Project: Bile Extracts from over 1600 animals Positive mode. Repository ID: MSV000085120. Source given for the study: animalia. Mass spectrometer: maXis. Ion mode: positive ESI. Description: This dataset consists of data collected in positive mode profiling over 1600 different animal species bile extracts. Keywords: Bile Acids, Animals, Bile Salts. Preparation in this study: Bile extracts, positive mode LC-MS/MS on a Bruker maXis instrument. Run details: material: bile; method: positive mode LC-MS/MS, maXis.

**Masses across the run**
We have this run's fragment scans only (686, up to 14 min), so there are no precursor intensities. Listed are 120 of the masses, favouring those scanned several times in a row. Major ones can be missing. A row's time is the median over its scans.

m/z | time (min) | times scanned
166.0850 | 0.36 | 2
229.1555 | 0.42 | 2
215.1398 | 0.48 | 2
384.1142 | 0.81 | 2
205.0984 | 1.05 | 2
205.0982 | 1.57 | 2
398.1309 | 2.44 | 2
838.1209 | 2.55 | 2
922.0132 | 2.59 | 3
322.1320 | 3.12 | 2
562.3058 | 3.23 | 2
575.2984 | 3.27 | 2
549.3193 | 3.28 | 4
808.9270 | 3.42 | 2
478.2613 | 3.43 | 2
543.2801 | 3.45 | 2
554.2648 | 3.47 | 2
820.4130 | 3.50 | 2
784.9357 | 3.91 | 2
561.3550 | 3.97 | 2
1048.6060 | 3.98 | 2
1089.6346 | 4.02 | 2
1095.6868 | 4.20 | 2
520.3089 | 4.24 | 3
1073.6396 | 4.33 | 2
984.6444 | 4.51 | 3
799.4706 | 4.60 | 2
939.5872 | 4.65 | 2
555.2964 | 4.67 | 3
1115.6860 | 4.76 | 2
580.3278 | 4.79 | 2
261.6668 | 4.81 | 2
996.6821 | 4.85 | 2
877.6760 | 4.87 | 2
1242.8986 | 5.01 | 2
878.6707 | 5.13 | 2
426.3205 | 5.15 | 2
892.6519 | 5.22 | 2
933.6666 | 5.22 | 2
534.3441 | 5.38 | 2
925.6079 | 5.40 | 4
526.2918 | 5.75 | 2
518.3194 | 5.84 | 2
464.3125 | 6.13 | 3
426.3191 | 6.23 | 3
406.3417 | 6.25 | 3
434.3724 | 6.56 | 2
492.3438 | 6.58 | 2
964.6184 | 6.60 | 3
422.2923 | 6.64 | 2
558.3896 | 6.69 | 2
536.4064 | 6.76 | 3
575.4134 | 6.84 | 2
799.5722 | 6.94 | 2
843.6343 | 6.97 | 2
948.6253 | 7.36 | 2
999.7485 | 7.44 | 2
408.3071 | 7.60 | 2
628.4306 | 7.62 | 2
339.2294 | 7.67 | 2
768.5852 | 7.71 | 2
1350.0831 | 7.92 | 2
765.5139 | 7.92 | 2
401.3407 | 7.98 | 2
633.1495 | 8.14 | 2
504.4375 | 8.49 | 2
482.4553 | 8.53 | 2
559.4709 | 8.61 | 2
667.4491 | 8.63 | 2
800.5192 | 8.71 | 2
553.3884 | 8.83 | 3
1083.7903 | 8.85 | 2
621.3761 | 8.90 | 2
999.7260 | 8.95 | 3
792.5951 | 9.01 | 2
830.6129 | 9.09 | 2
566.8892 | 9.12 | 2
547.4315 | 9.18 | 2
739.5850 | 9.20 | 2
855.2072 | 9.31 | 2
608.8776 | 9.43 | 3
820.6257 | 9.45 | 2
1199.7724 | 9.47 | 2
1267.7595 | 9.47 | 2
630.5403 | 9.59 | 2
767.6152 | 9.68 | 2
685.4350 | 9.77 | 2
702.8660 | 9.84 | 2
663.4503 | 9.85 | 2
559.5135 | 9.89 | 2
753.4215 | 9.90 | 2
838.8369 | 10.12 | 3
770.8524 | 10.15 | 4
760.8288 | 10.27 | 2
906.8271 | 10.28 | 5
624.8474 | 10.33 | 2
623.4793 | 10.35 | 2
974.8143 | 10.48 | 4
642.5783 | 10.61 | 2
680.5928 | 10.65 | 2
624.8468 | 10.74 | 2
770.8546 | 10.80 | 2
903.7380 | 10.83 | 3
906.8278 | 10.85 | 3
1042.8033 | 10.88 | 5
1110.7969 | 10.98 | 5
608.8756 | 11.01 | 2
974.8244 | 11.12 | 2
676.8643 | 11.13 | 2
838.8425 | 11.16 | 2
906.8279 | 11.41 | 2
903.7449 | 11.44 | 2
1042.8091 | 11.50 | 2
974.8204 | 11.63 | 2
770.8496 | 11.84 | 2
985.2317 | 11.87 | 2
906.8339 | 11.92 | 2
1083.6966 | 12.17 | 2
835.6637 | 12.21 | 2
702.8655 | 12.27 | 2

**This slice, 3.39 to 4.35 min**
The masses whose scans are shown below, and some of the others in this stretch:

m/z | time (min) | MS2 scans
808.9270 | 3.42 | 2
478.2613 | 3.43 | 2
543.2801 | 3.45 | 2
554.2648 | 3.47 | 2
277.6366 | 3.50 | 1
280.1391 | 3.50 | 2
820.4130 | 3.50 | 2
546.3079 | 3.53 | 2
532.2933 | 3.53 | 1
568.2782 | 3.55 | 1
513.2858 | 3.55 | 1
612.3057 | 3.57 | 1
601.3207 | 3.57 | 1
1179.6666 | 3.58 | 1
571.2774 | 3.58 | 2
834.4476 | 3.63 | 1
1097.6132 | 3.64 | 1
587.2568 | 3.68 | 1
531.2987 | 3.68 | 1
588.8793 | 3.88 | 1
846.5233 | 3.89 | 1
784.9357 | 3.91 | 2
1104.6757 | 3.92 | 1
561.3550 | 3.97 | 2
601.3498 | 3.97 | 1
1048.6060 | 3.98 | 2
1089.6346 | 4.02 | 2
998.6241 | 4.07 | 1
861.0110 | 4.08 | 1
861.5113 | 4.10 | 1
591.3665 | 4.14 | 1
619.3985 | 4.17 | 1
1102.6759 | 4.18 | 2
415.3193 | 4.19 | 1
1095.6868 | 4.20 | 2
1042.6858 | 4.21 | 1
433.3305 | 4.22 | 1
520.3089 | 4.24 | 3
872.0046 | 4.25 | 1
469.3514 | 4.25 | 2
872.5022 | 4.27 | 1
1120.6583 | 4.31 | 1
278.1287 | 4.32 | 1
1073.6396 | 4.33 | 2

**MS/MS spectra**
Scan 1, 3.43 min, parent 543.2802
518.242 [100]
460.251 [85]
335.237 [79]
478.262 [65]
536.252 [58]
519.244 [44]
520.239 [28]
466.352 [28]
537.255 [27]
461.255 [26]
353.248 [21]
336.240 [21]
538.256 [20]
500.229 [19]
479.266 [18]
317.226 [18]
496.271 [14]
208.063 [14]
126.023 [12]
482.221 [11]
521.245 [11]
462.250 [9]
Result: Ion formula C27H43O11+; adduct and structure open. A better scan would help confirm this. Some main peaks are unassigned, so the spectrum may be mixed.

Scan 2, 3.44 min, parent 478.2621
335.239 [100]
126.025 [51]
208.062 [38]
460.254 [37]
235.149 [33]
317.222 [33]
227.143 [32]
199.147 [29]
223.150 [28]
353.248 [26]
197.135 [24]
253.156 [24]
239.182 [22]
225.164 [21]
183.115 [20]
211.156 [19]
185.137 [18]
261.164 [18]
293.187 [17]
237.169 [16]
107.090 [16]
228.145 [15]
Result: C26H40NO5S+; most likely C26H43NO7S as [M+H-2H2O]+. No structure assigned. Confidence 0.83. Likely class: Steroids and steroid derivatives.
Possible structures for C26H43NO7S [M+H-2H2O]+ (probability):
  7-oxo-taurodeoxycholate, CC(CCC(=O)NCCS(=O)(=O)O)C1CCC2C3C(=O)CC4CC(O)CCC4(C)C3CC(O)C12C (0.12)
  not listed (0.88)
Annotated peaks:
  460.254: C26H38NO4S+ loss of H2O
  353.248: C24H33O2+
  261.164: C20H21+
  235.149: C18H19+
  227.143: C16H19O+
  225.164: C17H21+
  223.150: C17H19+
  208.062: C10H10NO4+
  197.135: C12H21S+
  185.137: C11H21S+

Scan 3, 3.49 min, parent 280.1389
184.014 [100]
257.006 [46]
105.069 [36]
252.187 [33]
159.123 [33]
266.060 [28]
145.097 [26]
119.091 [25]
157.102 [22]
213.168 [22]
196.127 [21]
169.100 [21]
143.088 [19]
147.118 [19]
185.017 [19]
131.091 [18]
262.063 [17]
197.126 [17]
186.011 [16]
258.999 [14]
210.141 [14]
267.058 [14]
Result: By mass alone: 159.123 C6H15N4O+, 157.102 C12H13+, 147.118 C11H15+, 145.097 C6H13N2O2+. No formula scored well. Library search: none.

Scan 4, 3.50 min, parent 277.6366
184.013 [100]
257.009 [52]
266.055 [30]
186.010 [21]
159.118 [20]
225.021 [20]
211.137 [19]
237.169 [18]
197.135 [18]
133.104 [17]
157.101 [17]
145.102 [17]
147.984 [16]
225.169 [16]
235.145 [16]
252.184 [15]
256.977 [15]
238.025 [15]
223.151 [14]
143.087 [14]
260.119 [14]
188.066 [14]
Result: No formula scored well. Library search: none.

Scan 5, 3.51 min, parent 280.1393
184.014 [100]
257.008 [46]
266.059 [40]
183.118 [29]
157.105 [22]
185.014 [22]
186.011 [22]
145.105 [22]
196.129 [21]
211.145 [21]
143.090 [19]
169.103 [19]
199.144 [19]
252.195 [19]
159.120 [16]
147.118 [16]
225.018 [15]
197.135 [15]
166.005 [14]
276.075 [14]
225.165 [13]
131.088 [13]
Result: By mass alone: 147.118 C11H15+. No formula scored well. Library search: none.

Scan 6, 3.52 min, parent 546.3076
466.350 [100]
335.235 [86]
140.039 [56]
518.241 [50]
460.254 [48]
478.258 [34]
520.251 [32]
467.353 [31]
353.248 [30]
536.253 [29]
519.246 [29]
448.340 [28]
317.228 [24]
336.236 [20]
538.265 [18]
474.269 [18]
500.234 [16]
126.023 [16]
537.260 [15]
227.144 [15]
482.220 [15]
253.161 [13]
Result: Best ion formula, uncertain: C27H48NO8S+. A better scan would help confirm this.

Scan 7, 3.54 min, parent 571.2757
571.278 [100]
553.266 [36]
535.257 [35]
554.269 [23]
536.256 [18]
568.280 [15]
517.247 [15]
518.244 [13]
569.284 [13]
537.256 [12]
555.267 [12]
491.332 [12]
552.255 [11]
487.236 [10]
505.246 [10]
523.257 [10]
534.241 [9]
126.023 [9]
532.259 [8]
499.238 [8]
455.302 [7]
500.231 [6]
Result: Neutral losses: H2O to 553.266, 2 H2O to 535.257, 3 H2O to 517.247. Formula candidates: C33H36FN4O4+ 0.25; C30H37F2N4O5+ 0.10. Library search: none.

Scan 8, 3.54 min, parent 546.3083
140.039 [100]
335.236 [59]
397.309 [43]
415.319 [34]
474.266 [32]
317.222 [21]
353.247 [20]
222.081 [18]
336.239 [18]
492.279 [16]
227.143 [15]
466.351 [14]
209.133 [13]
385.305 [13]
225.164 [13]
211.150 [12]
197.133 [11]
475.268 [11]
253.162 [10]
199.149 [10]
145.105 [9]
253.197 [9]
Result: Best ion formula, uncertain: C27H48NO8S+. Confidence 0.54. Likely class: Steroids and steroid derivatives.
Annotated peaks:
  492.279: C27H42NO5S+ loss of 3 H2O
  466.351: C27H48NO5+ loss of SO3
  353.247: C24H33O2+
  335.236: C24H31O+
  227.143: C16H19O+
  225.164: C17H21+
  222.081: C8H16NO4S+
  209.133: C16H17+
  199.149: C15H19+
  197.133: C15H17+
  145.105: C8H17S+
  140.039: C3H10NO3S+

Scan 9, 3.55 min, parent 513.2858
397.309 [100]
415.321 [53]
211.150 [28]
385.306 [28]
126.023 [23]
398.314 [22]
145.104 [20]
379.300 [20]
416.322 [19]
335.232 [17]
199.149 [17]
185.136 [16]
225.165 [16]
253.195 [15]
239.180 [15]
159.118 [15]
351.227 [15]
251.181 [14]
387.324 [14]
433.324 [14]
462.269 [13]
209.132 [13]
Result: Ion formula C27H45O7S+; adduct and structure open. Confidence 0.91. Likely class: Steroids and steroid derivatives. A better scan would help confirm this.
Possible structures for C27H48O9S [M+H-2H2O]+ (probability):
  5beta-scymnol sulfate, CC(CCC(O)C(CO)COS(=O)(=O)O)C1CCC2C3C(O)CC4CC(O)CCC4(C)C3CC(O)C12C (0.32)
  not listed (0.68)
Annotated peaks:
  415.321: C27H43O3+ loss of H2O4S
  387.324: C26H43O2+
  253.195: C19H25+
  251.181: C19H23+
  239.180: C18H23+
  225.165: C17H21+
  211.150: C16H19+
  209.132: C16H17+
  199.149: C15H19+
  185.136: C11H21S+
  159.118: C12H15+
  145.104: C8H17S+

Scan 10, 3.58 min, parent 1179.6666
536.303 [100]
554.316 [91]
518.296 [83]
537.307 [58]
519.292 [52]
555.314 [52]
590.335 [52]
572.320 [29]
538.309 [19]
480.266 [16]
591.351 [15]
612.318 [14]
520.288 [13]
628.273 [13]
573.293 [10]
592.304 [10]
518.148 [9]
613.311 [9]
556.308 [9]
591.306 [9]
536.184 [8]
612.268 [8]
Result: Best ion formula, uncertain: C58H103N2O18S2+. Another ion of the same compound would help confirm this. Some main peaks are unassigned, so the spectrum may be mixed.

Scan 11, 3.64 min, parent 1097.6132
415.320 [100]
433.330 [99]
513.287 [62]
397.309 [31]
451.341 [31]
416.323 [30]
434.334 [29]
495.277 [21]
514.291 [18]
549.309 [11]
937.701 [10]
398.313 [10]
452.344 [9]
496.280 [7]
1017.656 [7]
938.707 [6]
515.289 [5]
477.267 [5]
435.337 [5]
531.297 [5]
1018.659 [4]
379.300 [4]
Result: Best ion formula, uncertain: C54H97O18S2+. Confidence 0.69.
Annotated peaks:
  1017.656: C54H97O15S+ loss of SO3
  433.330: C27H45O4+
  415.320: C27H43O3+
  397.309: C27H41O2+

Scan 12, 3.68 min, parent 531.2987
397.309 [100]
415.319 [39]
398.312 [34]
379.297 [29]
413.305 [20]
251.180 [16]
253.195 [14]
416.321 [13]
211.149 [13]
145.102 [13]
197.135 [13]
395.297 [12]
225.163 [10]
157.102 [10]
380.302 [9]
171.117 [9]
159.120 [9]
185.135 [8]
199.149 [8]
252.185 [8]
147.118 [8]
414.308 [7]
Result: Ion formula C27H47O8S+; adduct and structure open. Some main peaks are unassigned, so the spectrum may be mixed.

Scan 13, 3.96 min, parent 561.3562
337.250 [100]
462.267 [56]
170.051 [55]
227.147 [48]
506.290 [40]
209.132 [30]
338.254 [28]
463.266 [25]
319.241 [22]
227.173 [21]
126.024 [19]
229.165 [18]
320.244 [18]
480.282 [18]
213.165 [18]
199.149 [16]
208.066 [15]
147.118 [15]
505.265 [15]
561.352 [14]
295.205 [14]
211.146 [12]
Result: By mass alone: 147.118 C11H15+. No formula scored well. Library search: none.

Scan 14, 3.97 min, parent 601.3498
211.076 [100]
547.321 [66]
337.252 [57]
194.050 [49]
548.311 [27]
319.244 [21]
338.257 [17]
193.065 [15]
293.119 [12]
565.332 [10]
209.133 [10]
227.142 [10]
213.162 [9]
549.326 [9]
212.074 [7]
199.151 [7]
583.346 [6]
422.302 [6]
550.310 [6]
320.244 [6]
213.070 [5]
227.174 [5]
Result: Precursor ion composition C30H53N2O8S+; no structure assigned.
Annotated peaks:
  583.346: C30H51N2O7S+ loss of H2O
  565.332: C30H49N2O6S+ loss of 2 H2O
  549.326: C26H49N2O8S+ loss of C4H4
  548.311: C30H46NO6S+ loss of 2 H2O + NH3
  547.321: C30H47N2O5S+ loss of 3 H2O
  227.174: C12H23N2O2+
  227.142: C16H19O+
  213.162: C11H21N2O2+
  212.074: C10H14NO2S+
  194.050: C6H12NO4S+

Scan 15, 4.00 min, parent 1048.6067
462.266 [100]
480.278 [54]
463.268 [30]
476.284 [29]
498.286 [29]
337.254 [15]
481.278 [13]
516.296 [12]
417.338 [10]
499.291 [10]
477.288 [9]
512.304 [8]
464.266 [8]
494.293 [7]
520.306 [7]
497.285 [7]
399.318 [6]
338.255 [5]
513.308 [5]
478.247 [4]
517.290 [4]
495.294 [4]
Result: Best ion formula, uncertain: C52H94N3O14S2+. Another ion of the same compound would help confirm this. Confidence 0.90.

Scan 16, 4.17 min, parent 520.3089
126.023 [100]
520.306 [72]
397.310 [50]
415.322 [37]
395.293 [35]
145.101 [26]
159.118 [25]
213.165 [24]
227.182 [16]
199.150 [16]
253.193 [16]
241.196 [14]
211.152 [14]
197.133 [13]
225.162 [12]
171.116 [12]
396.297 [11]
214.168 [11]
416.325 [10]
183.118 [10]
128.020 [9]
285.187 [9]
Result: By mass alone: 159.118 C12H15+. No formula scored well. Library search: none.

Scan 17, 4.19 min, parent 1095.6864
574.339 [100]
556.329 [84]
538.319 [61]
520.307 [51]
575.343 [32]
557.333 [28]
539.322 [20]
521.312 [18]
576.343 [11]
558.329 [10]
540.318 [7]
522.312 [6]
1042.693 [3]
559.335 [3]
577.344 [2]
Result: Best ion formula, uncertain: C58H96N4NaO14+. Another ion of the same compound would help confirm this. Some main peaks are unassigned, so the spectrum may be mixed.

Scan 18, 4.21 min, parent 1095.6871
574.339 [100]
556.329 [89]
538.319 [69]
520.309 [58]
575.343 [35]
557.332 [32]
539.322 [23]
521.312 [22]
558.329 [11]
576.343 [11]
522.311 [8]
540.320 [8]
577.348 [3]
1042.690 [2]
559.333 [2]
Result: Best ion formula, uncertain: C58H96N4NaO14+. Another ion of the same compound would help confirm this. Some main peaks are unassigned, so the spectrum may be mixed.

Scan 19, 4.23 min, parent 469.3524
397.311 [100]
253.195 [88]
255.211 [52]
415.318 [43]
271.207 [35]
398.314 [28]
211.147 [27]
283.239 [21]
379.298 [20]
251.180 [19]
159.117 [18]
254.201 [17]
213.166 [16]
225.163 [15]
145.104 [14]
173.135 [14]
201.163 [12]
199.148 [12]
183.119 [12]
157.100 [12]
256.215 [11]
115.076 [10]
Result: C27H49O6+; most likely C27H48O6 as [M+H]+. No structure assigned. Confidence 0.98. Likely class: Steroids and steroid derivatives.
Possible structures for C27H48O6 [M+H]+ (probability):
  CC(C(O)CCC(C)(O)CO)C1CCC2C3C(O)CC4CC(O)CCC4(C)C3CC(O)C12C (in silico) (0.09)
  CC(C(O)CCC(CO)CO)C1CCC2C3C(O)CC4CC(O)CCC4(C)C3CC(O)C12C (in silico) (0.04)
  not listed (0.87)
Annotated peaks:
  397.311: C27H41O2+
  379.298: C27H39O+
  255.211: C19H27+
  253.195: C19H25+
  251.180: C19H23+
  225.163: C17H21+
  213.166: C16H21+
  211.147: C16H19+
  201.163: C15H21+
  199.148: C15H19+
  159.117: C12H15+
  157.100: C12H13+
  115.076: C6H11O2+

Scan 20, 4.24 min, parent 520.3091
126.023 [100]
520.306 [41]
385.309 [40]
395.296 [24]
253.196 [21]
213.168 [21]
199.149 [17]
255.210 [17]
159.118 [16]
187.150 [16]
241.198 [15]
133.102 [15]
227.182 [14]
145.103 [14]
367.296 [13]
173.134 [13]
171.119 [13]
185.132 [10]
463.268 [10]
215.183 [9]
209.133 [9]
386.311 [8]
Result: By mass alone: 173.134 C13H17+, 159.118 C12H15+, 133.102 C10H13+. Formula candidates: C29H46NO5S+ 0.43. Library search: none.

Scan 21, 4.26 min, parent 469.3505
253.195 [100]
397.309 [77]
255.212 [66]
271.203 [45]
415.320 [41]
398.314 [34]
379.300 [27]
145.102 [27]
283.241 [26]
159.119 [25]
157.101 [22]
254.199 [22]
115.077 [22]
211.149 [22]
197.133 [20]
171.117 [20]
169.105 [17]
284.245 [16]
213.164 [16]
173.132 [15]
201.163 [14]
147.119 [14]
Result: C27H49O6+; most likely C27H48O6 as [M+H]+. No structure assigned. Confidence 0.97. Likely class: Steroids and steroid derivatives.
Possible structures for C27H48O6 [M+H]+ (probability):
  CC(C(O)CCC(C)(O)CO)C1CCC2C3C(O)CC4CC(O)CCC4(C)C3CC(O)C12C (in silico) (0.09)
  CC(C(O)CCC(CO)CO)C1CCC2C3C(O)CC4CC(O)CCC4(C)C3CC(O)C12C (in silico) (0.04)
  not listed (0.87)
Annotated peaks:
  415.320: C27H43O3+ loss of 3 H2O
  397.309: C27H41O2+
  379.300: C27H39O+
  255.212: C19H27+
  253.195: C19H25+
  213.164: C16H21+
  211.149: C16H19+
  201.163: C15H21+
  197.133: C15H17+
  173.132: C13H17+
  171.117: C13H15+
  159.119: C12H15+
  157.101: C12H13+
  145.102: C11H13+
  115.077: C6H11O2+

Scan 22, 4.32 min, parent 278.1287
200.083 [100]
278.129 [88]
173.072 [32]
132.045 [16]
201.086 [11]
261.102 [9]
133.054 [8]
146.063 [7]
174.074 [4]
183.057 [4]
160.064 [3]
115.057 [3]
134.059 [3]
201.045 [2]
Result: Tentative: Coelenteramine (C17H15N3O, [M+H]+), Nc1ncc(-c2ccc(O)cc2)nc1Cc1ccccc1, or a close isomer. (Benzenoids > Phenols).
Annotated peaks:
  278.129: C17H16N3O+ (precursor)
  261.102: C17H13N2O+ loss of NH3
  200.083: C11H10N3O+ loss of C6H6
  173.072: C10H9N2O+
  132.045: C8H6NO+

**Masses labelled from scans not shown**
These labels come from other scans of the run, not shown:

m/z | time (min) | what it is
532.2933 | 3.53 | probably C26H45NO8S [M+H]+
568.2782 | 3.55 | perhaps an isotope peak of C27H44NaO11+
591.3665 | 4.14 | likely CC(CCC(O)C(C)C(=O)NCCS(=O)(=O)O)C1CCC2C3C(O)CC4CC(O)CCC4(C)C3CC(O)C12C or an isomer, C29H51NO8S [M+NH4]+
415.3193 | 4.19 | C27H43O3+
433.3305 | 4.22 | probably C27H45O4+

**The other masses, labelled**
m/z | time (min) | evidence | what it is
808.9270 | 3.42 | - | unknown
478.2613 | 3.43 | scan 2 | probably C26H43NO7S [M+H-2H2O]+
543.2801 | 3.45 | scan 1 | probably C27H43O11+ (the spectrum may be mixed)
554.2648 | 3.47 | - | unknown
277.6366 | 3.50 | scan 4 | unknown
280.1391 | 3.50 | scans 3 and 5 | unknown
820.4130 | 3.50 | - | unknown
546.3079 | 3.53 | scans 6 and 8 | tentatively C27H48NO8S+
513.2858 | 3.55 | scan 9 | probably C27H45O7S+
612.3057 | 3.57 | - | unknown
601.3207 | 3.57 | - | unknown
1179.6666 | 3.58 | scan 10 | tentatively C58H103N2O18S2+ (the spectrum may be mixed)
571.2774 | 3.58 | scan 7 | unknown
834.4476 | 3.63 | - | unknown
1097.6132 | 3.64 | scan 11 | tentatively C54H97O18S2+
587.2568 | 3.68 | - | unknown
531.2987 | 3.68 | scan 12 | probably C27H47O8S+ (the spectrum may be mixed)
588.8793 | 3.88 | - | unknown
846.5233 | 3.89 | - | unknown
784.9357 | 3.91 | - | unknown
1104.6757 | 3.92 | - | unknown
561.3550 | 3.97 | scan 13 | unknown
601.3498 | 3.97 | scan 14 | C30H53N2O8S+
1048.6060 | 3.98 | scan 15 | tentatively C52H94N3O14S2+
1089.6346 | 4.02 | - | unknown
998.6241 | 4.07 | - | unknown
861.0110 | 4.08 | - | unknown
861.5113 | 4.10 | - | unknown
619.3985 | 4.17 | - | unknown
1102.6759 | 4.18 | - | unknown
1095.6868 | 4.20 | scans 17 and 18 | tentatively C58H96N4NaO14+ (the spectrum may be mixed)
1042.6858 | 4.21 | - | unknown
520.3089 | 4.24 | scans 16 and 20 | unknown
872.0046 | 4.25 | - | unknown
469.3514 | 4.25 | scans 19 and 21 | probably C27H48O6 [M+H]+
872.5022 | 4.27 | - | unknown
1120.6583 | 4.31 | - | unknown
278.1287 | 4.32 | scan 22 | tentatively Coelenteramine or an isomer, C17H15N3O [M+H]+
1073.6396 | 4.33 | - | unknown